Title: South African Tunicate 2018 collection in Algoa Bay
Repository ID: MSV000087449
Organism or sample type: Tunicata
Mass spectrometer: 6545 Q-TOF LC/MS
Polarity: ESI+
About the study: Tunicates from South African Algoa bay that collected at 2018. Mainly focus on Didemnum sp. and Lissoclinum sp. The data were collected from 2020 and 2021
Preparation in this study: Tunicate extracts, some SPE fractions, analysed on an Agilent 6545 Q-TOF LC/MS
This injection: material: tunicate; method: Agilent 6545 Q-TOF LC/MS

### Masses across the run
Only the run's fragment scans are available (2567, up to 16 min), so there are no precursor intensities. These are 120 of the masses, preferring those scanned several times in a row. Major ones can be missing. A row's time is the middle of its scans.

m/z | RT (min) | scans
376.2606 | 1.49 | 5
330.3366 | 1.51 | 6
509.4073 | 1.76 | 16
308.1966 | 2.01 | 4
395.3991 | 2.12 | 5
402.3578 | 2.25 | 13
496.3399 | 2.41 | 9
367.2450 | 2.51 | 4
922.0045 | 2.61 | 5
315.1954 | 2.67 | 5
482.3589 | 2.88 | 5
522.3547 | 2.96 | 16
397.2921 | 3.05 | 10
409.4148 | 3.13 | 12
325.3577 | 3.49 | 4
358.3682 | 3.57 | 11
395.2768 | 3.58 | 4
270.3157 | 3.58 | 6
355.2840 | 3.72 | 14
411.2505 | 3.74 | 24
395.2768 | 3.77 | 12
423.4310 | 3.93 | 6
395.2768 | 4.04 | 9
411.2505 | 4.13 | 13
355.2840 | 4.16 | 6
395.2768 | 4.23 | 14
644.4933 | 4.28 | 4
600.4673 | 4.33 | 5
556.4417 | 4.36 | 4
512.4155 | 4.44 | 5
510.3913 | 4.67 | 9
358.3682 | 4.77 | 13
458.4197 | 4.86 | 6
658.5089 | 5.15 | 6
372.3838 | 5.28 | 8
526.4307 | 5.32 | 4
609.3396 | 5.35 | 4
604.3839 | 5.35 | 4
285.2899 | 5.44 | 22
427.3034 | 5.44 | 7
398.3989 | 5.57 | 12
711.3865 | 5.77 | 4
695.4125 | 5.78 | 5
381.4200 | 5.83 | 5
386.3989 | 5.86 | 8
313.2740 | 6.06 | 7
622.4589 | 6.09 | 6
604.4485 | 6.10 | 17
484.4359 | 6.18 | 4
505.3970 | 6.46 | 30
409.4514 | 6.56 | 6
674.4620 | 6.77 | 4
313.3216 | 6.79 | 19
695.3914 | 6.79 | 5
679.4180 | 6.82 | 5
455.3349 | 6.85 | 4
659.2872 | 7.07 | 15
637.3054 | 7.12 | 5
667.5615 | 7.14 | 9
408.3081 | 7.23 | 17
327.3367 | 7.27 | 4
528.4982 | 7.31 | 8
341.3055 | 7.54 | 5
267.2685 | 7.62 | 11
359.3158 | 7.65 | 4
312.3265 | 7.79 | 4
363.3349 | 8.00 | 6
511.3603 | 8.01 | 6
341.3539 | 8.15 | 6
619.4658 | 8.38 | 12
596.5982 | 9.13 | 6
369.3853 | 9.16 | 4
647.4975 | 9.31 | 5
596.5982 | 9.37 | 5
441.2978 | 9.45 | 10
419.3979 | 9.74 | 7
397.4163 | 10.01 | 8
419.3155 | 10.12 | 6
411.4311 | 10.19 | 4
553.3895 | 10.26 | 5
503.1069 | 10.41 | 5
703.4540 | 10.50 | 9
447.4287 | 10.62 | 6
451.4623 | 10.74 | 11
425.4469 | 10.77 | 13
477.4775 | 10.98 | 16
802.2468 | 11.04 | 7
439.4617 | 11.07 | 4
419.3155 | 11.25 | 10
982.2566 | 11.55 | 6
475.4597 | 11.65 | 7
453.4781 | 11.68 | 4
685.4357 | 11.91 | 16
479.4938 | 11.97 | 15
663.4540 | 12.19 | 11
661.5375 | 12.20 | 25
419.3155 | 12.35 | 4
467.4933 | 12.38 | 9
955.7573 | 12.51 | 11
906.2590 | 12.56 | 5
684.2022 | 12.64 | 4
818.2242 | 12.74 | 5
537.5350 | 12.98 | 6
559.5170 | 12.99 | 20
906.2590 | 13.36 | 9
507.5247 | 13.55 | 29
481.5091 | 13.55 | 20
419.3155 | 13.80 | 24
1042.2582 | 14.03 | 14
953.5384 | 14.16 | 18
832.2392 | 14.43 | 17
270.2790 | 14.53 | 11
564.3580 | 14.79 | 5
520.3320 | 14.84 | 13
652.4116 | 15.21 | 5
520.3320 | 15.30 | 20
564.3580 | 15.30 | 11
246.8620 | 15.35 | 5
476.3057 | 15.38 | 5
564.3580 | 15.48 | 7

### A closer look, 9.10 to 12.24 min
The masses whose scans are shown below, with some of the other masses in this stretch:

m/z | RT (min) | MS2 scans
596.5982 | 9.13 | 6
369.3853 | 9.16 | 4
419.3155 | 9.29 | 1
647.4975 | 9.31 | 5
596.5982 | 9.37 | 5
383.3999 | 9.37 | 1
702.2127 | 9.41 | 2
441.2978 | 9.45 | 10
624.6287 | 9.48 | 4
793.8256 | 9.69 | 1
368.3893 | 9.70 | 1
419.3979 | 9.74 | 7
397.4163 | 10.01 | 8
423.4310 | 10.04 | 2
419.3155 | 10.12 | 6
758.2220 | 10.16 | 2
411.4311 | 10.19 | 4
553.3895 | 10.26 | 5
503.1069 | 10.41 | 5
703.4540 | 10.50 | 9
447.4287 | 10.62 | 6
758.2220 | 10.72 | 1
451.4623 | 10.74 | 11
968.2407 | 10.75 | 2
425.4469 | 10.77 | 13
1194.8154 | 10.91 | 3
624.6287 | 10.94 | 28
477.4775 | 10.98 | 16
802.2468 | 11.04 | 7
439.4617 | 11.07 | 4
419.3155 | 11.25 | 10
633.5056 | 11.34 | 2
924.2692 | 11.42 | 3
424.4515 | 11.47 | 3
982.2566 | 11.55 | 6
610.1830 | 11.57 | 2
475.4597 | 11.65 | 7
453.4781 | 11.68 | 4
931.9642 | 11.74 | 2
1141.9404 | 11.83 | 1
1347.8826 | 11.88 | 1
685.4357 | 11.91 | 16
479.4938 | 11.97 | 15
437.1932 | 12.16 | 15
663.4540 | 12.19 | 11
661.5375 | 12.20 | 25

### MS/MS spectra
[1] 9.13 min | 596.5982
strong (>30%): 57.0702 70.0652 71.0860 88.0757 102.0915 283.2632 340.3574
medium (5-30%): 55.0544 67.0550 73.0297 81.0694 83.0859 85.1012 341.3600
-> Composition C38H78NO3+; not identified further.
Peaks: m/z 340.3574 C22H46NO+; m/z 283.2632 C18H35O2+; m/z 85.1012 C6H13+; m/z 83.0859 C6H11+; m/z 81.0694 C6H9+; m/z 71.0860 C5H11+; m/z 67.0550 C5H7+; m/z 57.0702 C4H9+; m/z 55.0544 C4H7+

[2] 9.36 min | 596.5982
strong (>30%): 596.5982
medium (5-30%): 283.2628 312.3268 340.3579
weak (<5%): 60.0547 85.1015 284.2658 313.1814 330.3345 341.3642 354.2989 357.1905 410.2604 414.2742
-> Composition C38H78NO3+; not identified further.
Peaks: m/z 596.5982 C38H78NO3+ (precursor); m/z 340.3579 C22H46NO+; m/z 330.3345 C20H44NO2+; m/z 312.3268 C20H42NO+; m/z 283.2628 C18H35O2+; m/z 85.1015 C6H13+

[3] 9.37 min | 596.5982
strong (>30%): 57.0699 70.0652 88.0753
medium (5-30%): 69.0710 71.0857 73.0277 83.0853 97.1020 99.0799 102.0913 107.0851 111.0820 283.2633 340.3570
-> Composition C38H78NO3+; not identified further.
Peaks: m/z 340.3570 C22H46NO+; m/z 283.2633 C18H35O2+; m/z 107.0851 C8H11+; m/z 99.0799 C6H11O+; m/z 97.1020 C7H13+; m/z 83.0853 C6H11+; m/z 73.0277 C3H5O2+; m/z 71.0857 C5H11+; m/z 57.0699 C4H9+

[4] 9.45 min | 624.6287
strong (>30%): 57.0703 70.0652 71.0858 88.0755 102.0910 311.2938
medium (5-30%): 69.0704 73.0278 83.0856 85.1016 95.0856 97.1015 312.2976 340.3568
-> Composition C40H82NO3+; not identified further.
Peaks: m/z 340.3568 C22H46NO+; m/z 311.2938 C20H39O2+; m/z 102.0910 C5H12NO+; m/z 97.1015 C7H13+; m/z 95.0856 C7H11+; m/z 88.0755 C4H10NO+; m/z 85.1016 C6H13+; m/z 83.0856 C6H11+; m/z 73.0278 C3H5O2+; m/z 71.0858 C5H11+; m/z 70.0652 C4H8N+; m/z 69.0704 C5H9+; m/z 57.0703 C4H9+
Candidates for C40H81NO3 [M+H]+, with the chance of each: 2-[2-hydroxyethyl(octadecyl)amino]ethyl octadecanoate, CCCCCCCCCCCCCCCCCCN(CCO)CCOC(=O)CCCCCCCCCCCCCCCCC 0.48; none of these 0.52

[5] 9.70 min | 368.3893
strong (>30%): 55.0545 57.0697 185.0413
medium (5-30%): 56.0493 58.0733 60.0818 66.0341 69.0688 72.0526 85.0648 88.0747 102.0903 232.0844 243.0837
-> [M+H]+ of C24H49NO; a weak lead is tetracosanamide, CCCCCCCCCCCCCCCCCCCCCCCC(N)=O or something close to it. Likely class: Fatty Acyls. This scan alone may not settle the call.
Peaks: m/z 102.0903 C5H12NO+; m/z 88.0747 C4H10NO+; m/z 85.0648 C5H9O+; m/z 69.0688 C5H9+; m/z 57.0697 C4H9+; m/z 56.0493 C3H6N+; m/z 55.0545 C4H7+
Candidates for C24H49NO [M+H]+, with the chance of each: tetracosanamide, CCCCCCCCCCCCCCCCCCCCCCCC(N)=O 0.34; none of these 0.66

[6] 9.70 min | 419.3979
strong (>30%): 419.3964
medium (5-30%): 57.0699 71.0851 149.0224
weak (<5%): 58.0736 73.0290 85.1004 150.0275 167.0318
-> Small ions: 85.1004 C6H13+, 73.0290 C3H5O2+, 71.0851 C5H11+, 57.0699 C4H9+.

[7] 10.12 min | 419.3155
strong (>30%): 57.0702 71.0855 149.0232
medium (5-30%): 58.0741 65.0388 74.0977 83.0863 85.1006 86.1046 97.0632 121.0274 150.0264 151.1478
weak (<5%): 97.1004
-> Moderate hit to Diisononyl phthalate, c1ccc(C(=O)OCCCCCCC(C)C)c(C(=O)OCCCCCCC(C)C)c1; C26H42O4 as [M+H]+. The formula is firmer than the structure.
Peaks: m/z 149.0232 C8H5O3+; m/z 121.0274 C7H5O2+; m/z 85.1006 C6H13+; m/z 71.0855 C5H11+; m/z 57.0702 C4H9+

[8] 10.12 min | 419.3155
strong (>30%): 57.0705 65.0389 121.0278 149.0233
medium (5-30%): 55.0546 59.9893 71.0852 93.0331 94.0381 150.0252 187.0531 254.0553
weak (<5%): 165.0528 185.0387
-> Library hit: Diisononyl phthalate; C26H42O4; [M+H]+; CC(C)CCCCCCOC(=O)c1ccccc1C(=O)OCCCCCCC(C)C. Isomers are not excluded.
Peaks: m/z 149.0233 C8H5O3+; m/z 121.0278 C7H5O2+; m/z 93.0331 C6H5O+; m/z 71.0852 C5H11+; m/z 65.0389 C5H5+; m/z 57.0705 C4H9+

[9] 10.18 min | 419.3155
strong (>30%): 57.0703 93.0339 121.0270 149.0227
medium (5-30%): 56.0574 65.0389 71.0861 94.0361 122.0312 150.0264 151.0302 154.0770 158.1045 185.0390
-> [M+H]+, C26H42O4, C(CCCOC(=O)c1ccccc1C(=O)OCCCCCCC(C)C)CCC(C)C, Diisononyl phthalate [level 2] Isomers are not excluded.
Peaks: m/z 149.0227 C8H5O3+; m/z 93.0339 C6H5O+; m/z 71.0861 C5H11+; m/z 65.0389 C5H5+; m/z 57.0703 C4H9+

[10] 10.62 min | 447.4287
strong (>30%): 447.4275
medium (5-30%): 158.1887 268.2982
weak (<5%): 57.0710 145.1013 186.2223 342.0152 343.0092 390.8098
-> Composition C27H56N2NaO+; not identified further. This ion alone may not settle the call.

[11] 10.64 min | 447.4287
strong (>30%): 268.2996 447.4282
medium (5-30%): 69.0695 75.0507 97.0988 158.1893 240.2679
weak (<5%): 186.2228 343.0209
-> Likely formula C27H56N2O ([M+Na]+, ion C27H56N2NaO+). This ion alone may not settle the call.
Peaks: m/z 447.4282 C27H56N2NaO+ (precursor); m/z 268.2996 C18H38N+; m/z 240.2679 C16H34N+; m/z 158.1893 C10H24N+; m/z 69.0695 C5H9+

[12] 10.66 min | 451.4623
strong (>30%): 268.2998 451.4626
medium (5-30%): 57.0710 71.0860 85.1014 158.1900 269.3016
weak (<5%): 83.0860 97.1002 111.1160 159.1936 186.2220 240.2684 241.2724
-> Likely formula C29H58N2O ([M+H]+, ion C29H59N2O+).
Peaks: m/z 451.4626 C29H59N2O+ (precursor); m/z 268.2998 C18H38N+; m/z 240.2684 C16H34N+; m/z 186.2220 C12H28N+; m/z 158.1900 C10H24N+; m/z 111.1160 C8H15+; m/z 97.1002 C7H13+; m/z 85.1014 C6H13+; m/z 83.0860 C6H11+; m/z 71.0860 C5H11+
Candidates for C29H58N2O [M+H]+, with the chance of each: CCCCCCCCC=CCCCCCCCCNC(=O)NCCCCCCCCCC (in silico) 0.22; none of these 0.78

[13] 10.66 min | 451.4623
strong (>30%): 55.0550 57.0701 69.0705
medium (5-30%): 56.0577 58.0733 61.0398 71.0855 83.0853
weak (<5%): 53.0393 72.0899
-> Composition C29H59N2O+; not identified further.
Peaks: m/z 83.0853 C6H11+; m/z 71.0855 C5H11+; m/z 69.0705 C5H9+; m/z 57.0701 C4H9+; m/z 55.0550 C4H7+

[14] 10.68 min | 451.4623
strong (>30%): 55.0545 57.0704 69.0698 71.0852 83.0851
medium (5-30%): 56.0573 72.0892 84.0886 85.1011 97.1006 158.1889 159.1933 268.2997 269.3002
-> Likely formula C29H58N2O ([M+H]+, ion C29H59N2O+).
Peaks: m/z 268.2997 C18H38N+; m/z 97.1006 C7H13+; m/z 85.1011 C6H13+; m/z 83.0851 C6H11+; m/z 71.0852 C5H11+; m/z 69.0698 C5H9+; m/z 57.0704 C4H9+; m/z 55.0545 C4H7+
Candidates for C29H58N2O [M+H]+, with the chance of each: CCCCCCCCC=CCCCCCCCCNC(=O)NCCCCCCCCCC (in silico) 0.20; none of these 0.80

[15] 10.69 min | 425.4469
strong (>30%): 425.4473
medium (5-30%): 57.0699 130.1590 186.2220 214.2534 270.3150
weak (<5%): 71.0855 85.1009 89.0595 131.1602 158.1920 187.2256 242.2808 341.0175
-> Likely formula C27H56N2O ([M+H]+, ion C27H57N2O+). Likely class: Organic carbonic acids and derivatives.
Peaks: m/z 425.4473 C27H57N2O+ (precursor); m/z 270.3150 C18H40N+; m/z 214.2534 C14H32N+; m/z 186.2220 C12H28N+; m/z 130.1590 C8H20N+; m/z 85.1009 C6H13+; m/z 71.0855 C5H11+; m/z 57.0699 C4H9+
Candidates for C27H56N2O [M+H]+, with the chance of each: 1-dodecyl-3-tetradecylurea, CCCCCCCCCCCCCCNC(=O)NCCCCCCCCCCCC 0.13; 1-octadecyl-3-octylurea, CCCCCCCCCCCCCCCCCCNC(=O)NCCCCCCCC 0.07; none of these 0.80

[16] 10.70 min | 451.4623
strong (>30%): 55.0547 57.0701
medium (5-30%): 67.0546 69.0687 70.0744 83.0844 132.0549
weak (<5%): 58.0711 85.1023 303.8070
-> Likely formula C29H58N2O ([M+H]+, ion C29H59N2O+).
Peaks: m/z 83.0844 C6H11+; m/z 67.0546 C5H7+; m/z 57.0701 C4H9+; m/z 55.0547 C4H7+
Candidates for C29H58N2O [M+H]+, with the chance of each: CCCCCCCCC=CCCCCCCCCNC(=O)NCCCCCCCCCC (in silico) 0.20; none of these 0.80

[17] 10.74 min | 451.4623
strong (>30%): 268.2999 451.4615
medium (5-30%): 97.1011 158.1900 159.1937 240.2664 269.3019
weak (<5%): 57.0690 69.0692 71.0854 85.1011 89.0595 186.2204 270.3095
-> Likely formula C29H58N2O ([M+H]+, ion C29H59N2O+).
Peaks: m/z 451.4615 C29H59N2O+ (precursor); m/z 268.2999 C18H38N+; m/z 186.2204 C12H28N+; m/z 158.1900 C10H24N+; m/z 97.1011 C7H13+; m/z 85.1011 C6H13+; m/z 71.0854 C5H11+; m/z 69.0692 C5H9+; m/z 57.0690 C4H9+
Candidates for C29H58N2O [M+H]+, with the chance of each: CCCCCCCCC=CCCCCCCCCNC(=O)NCCCCCCCCCC (in silico) 0.22; none of these 0.78

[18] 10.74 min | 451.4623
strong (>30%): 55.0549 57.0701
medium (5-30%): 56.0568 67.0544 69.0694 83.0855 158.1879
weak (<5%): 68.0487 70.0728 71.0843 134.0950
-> Composition C29H59N2O+; not identified further.
Peaks: m/z 83.0855 C6H11+; m/z 69.0694 C5H9+; m/z 67.0544 C5H7+; m/z 57.0701 C4H9+; m/z 55.0549 C4H7+

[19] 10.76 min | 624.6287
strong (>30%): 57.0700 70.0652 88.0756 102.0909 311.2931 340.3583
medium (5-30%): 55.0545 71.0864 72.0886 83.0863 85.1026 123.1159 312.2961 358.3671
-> Composition C40H82NO3+; not identified further. Likely class: Fatty Acyls.
Peaks: m/z 358.3671 C22H48NO2+; m/z 340.3583 C22H46NO+; m/z 311.2931 C20H39O2+; m/z 123.1159 C9H15+; m/z 102.0909 C5H12NO+; m/z 88.0756 C4H10NO+; m/z 83.0863 C6H11+; m/z 71.0864 C5H11+; m/z 70.0652 C4H8N+; m/z 57.0700 C4H9+; m/z 55.0545 C4H7+
Candidates for C40H81NO3 [M+H]+, with the chance of each: 2-[2-hydroxyethyl(octadecyl)amino]ethyl octadecanoate, CCCCCCCCCCCCCCCCCCN(CCO)CCOC(=O)CCCCCCCCCCCCCCCCC 0.48; none of these 0.52

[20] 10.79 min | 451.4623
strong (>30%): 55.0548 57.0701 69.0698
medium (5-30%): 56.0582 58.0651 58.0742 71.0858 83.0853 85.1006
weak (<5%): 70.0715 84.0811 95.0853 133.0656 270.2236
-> Likely formula C29H58N2O ([M+H]+, ion C29H59N2O+).
Peaks: m/z 95.0853 C7H11+; m/z 85.1006 C6H13+; m/z 84.0811 C5H10N+; m/z 83.0853 C6H11+; m/z 71.0858 C5H11+; m/z 69.0698 C5H9+; m/z 58.0651 C3H8N+; m/z 57.0701 C4H9+; m/z 55.0548 C4H7+
Candidates for C29H58N2O [M+H]+, with the chance of each: CCCCCCCCC=CCCCCCCCCNC(=O)NCCCCCCCCCC (in silico) 0.20; none of these 0.80

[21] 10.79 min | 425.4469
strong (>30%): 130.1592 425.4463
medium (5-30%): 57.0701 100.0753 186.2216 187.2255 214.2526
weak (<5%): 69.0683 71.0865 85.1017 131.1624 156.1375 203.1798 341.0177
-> Likely formula C27H56N2O ([M+H]+, ion C27H57N2O+).
Peaks: m/z 425.4463 C27H57N2O+ (precursor); m/z 214.2526 C14H32N+; m/z 203.1798 C15H23+; m/z 186.2216 C12H28N+; m/z 156.1375 C9H18NO+; m/z 130.1592 C8H20N+; m/z 100.0753 C5H10NO+; m/z 85.1017 C6H13+; m/z 57.0701 C4H9+
Candidates for C27H56N2O [M+H]+, with the chance of each: 1-dodecyl-3-tetradecylurea, CCCCCCCCCCCCCCNC(=O)NCCCCCCCCCCCC 0.13; 1-octadecyl-3-octylurea, CCCCCCCCCCCCCCCCCCNC(=O)NCCCCCCCC 0.07; none of these 0.80

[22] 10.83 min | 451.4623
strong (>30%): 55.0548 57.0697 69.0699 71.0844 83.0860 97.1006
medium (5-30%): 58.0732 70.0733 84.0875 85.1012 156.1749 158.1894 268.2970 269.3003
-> Likely formula C29H58N2O ([M+H]+, ion C29H59N2O+).
Peaks: m/z 158.1894 C10H24N+; m/z 156.1749 C10H22N+; m/z 97.1006 C7H13+; m/z 85.1012 C6H13+; m/z 83.0860 C6H11+; m/z 71.0844 C5H11+; m/z 69.0699 C5H9+; m/z 57.0697 C4H9+; m/z 55.0548 C4H7+
Candidates for C29H58N2O [M+H]+, with the chance of each: CCCCCCCCC=CCCCCCCCCNC(=O)NCCCCCCCCCC (in silico) 0.20; none of these 0.80

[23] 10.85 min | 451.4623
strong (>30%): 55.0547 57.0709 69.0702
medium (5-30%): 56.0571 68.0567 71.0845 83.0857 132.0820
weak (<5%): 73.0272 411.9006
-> Composition C29H59N2O+; not identified further.
Peaks: m/z 83.0857 C6H11+; m/z 71.0845 C5H11+; m/z 69.0702 C5H9+; m/z 55.0547 C4H7+

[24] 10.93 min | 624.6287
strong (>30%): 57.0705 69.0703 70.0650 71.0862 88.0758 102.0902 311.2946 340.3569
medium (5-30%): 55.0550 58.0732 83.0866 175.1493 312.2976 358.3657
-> Composition C40H82NO3+; not identified further.
Peaks: m/z 358.3657 C22H48NO2+; m/z 340.3569 C22H46NO+; m/z 311.2946 C20H39O2+; m/z 102.0902 C5H12NO+; m/z 88.0758 C4H10NO+; m/z 71.0862 C5H11+; m/z 70.0650 C4H8N+; m/z 69.0703 C5H9+; m/z 57.0705 C4H9+; m/z 55.0550 C4H7+
Candidates for C40H81NO3 [M+H]+, with the chance of each: 2-[2-hydroxyethyl(octadecyl)amino]ethyl octadecanoate, CCCCCCCCCCCCCCCCCCN(CCO)CCOC(=O)CCCCCCCCCCCCCCCCC 0.48; none of these 0.52

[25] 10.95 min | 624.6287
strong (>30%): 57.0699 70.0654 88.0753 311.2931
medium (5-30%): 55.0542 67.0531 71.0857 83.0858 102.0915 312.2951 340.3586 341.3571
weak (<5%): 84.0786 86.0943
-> Composition C40H82NO3+; not identified further.
Peaks: m/z 340.3586 C22H46NO+; m/z 311.2931 C20H39O2+; m/z 102.0915 C5H12NO+; m/z 88.0753 C4H10NO+; m/z 83.0858 C6H11+; m/z 71.0857 C5H11+; m/z 70.0654 C4H8N+; m/z 57.0699 C4H9+; m/z 55.0542 C4H7+
Candidates for C40H81NO3 [M+H]+, with the chance of each: 2-[2-hydroxyethyl(octadecyl)amino]ethyl octadecanoate, CCCCCCCCCCCCCCCCCCN(CCO)CCOC(=O)CCCCCCCCCCCCCCCCC 0.48; none of these 0.52

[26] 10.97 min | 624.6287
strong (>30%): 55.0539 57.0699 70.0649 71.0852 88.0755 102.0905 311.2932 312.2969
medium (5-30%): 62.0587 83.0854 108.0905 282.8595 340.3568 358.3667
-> Composition C40H82NO3+; not identified further.
Peaks: m/z 358.3667 C22H48NO2+; m/z 340.3568 C22H46NO+; m/z 311.2932 C20H39O2+; m/z 102.0905 C5H12NO+; m/z 88.0755 C4H10NO+; m/z 83.0854 C6H11+; m/z 71.0852 C5H11+; m/z 70.0649 C4H8N+; m/z 57.0699 C4H9+; m/z 55.0539 C4H7+
Candidates for C40H81NO3 [M+H]+, with the chance of each: 2-[2-hydroxyethyl(octadecyl)amino]ethyl octadecanoate, CCCCCCCCCCCCCCCCCCN(CCO)CCOC(=O)CCCCCCCCCCCCCCCCC 0.48; none of these 0.52

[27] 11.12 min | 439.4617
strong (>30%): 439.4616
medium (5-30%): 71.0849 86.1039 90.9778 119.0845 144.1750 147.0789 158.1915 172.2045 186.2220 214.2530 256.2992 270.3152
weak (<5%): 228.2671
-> Tentative composition C28H59N2O+.
Peaks: m/z 439.4616 C28H59N2O+ (precursor); m/z 270.3152 C18H40N+; m/z 256.2992 C17H38N+; m/z 228.2671 C15H34N+; m/z 214.2530 C14H32N+; m/z 186.2220 C12H28N+; m/z 144.1750 C9H22N+; m/z 119.0845 C9H11+; m/z 71.0849 C5H11+
Candidates for C28H58N2O [M+H]+, with the chance of each: heptacosylurea, CCCCCCCCCCCCCCCCCCCCCCCCCCCNC(N)=O 0.08; 25-methylhexacosylurea, CC(C)CCCCCCCCCCCCCCCCCCCCCCCCNC(N)=O 0.08; none of these 0.84

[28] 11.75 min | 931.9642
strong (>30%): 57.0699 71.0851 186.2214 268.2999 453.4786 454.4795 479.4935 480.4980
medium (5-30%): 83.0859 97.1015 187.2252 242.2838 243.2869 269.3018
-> Small ions: 97.1015 C7H13+, 83.0859 C6H11+, 71.0851 C5H11+, 57.0699 C4H9+.

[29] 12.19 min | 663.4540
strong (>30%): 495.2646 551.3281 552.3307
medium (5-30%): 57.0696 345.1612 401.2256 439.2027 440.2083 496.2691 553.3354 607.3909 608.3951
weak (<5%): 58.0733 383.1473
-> [M+H]+ of C42H63O4P, probably Tris(2,4-di-tert-butylphenyl)phosphate, CC(C)(C)c1ccc(OP(=O)(Oc2ccc(C(C)(C)C)cc2C(C)(C)C)Oc2ccc(C(C)(C)C)cc2C(C)(C)C)c(C(C)(C)C)c1.
Peaks: m/z 607.3909 C38H56O4P+ (loss of C4H8); m/z 551.3281 C34H48O4P+; m/z 495.2646 C30H40O4P+; m/z 439.2027 C26H32O4P+; m/z 401.2256 C24H34O3P+; m/z 345.1612 C20H26O3P+; m/z 57.0696 C4H9+ from *C(C)(C)C
Candidates for C42H63O4P [M+H]+, with the chance of each: Tris(2,4-di-tert-butylphenyl)phosphate, CC(C)(C)c1ccc(OP(=O)(Oc2ccc(C(C)(C)C)cc2C(C)(C)C)Oc2ccc(C(C)(C)C)cc2C(C)(C)C)c(C(C)(C)C)c1 0.81; none of these 0.19

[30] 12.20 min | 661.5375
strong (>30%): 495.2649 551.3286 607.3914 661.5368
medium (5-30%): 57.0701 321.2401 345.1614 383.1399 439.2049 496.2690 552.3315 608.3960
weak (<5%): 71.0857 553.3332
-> Tentative composition C39H74NaO6+. This scan alone may not settle the call. Some main peaks are unassigned, so the spectrum may be mixed.

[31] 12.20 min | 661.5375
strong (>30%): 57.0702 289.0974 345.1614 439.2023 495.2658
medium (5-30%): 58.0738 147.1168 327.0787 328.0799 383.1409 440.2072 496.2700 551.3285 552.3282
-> Tentative composition C39H74NaO6+. This scan alone may not settle the call.

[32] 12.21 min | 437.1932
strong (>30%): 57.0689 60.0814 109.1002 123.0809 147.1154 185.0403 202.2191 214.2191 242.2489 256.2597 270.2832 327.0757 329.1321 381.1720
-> Tentative composition C24H30NaO6+. This scan alone may not settle the call. Some main peaks are unassigned, so the spectrum may be mixed.

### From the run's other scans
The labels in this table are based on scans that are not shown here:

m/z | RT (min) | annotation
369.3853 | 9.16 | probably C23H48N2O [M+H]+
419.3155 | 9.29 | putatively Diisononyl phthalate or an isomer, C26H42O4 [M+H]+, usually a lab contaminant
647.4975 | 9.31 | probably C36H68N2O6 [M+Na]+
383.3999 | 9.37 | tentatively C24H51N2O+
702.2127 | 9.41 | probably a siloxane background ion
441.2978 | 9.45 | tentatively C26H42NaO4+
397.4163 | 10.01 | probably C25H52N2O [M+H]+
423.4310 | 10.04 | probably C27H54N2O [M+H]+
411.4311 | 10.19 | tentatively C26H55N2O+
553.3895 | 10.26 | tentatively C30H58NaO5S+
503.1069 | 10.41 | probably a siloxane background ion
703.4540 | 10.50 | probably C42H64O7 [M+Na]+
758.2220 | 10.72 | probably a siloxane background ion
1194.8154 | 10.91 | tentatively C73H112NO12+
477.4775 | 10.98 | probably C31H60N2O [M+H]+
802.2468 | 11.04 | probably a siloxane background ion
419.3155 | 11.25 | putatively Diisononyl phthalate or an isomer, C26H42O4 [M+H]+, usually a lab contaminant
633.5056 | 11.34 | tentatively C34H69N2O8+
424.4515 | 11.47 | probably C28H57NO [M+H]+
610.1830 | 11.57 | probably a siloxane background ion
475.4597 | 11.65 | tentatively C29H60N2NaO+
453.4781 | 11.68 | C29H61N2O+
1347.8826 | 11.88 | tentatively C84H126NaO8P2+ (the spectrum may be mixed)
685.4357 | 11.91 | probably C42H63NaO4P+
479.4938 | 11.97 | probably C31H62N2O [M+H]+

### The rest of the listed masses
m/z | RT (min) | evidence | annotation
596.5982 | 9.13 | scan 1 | C38H78NO3+
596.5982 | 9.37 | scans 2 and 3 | C38H78NO3+
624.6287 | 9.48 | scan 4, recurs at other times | C40H82NO3+ (perhaps background, or a peak's tail)
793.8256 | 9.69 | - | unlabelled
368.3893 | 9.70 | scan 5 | tentatively tetracosanamide or an isomer, C24H49NO [M+H]+, usually a lab contaminant
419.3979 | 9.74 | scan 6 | unlabelled
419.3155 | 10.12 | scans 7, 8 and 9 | putatively Diisononyl phthalate or an isomer, C26H42O4 [M+H]+, usually a lab contaminant
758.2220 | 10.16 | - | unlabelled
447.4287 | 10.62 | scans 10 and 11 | probably C27H56N2O [M+Na]+
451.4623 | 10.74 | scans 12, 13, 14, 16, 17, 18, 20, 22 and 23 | probably C29H58N2O [M+H]+
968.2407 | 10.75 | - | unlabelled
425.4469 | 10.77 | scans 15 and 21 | probably C27H56N2O [M+H]+
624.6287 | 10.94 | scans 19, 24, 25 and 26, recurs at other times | C40H82NO3+ (perhaps background, or a peak's tail)
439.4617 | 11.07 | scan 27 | tentatively C28H59N2O+
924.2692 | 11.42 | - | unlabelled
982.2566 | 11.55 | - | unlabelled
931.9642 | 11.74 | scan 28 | unlabelled
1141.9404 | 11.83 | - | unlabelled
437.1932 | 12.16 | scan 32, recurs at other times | tentatively C24H30NaO6+ (the spectrum may be mixed) (perhaps background, or a peak's tail)
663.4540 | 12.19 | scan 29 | likely Tris(2,4-di-tert-butylphenyl)phosphate, C42H63O4P [M+H]+, usually a lab contaminant
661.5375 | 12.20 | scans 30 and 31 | tentatively C39H74NaO6+ (the spectrum may be mixed)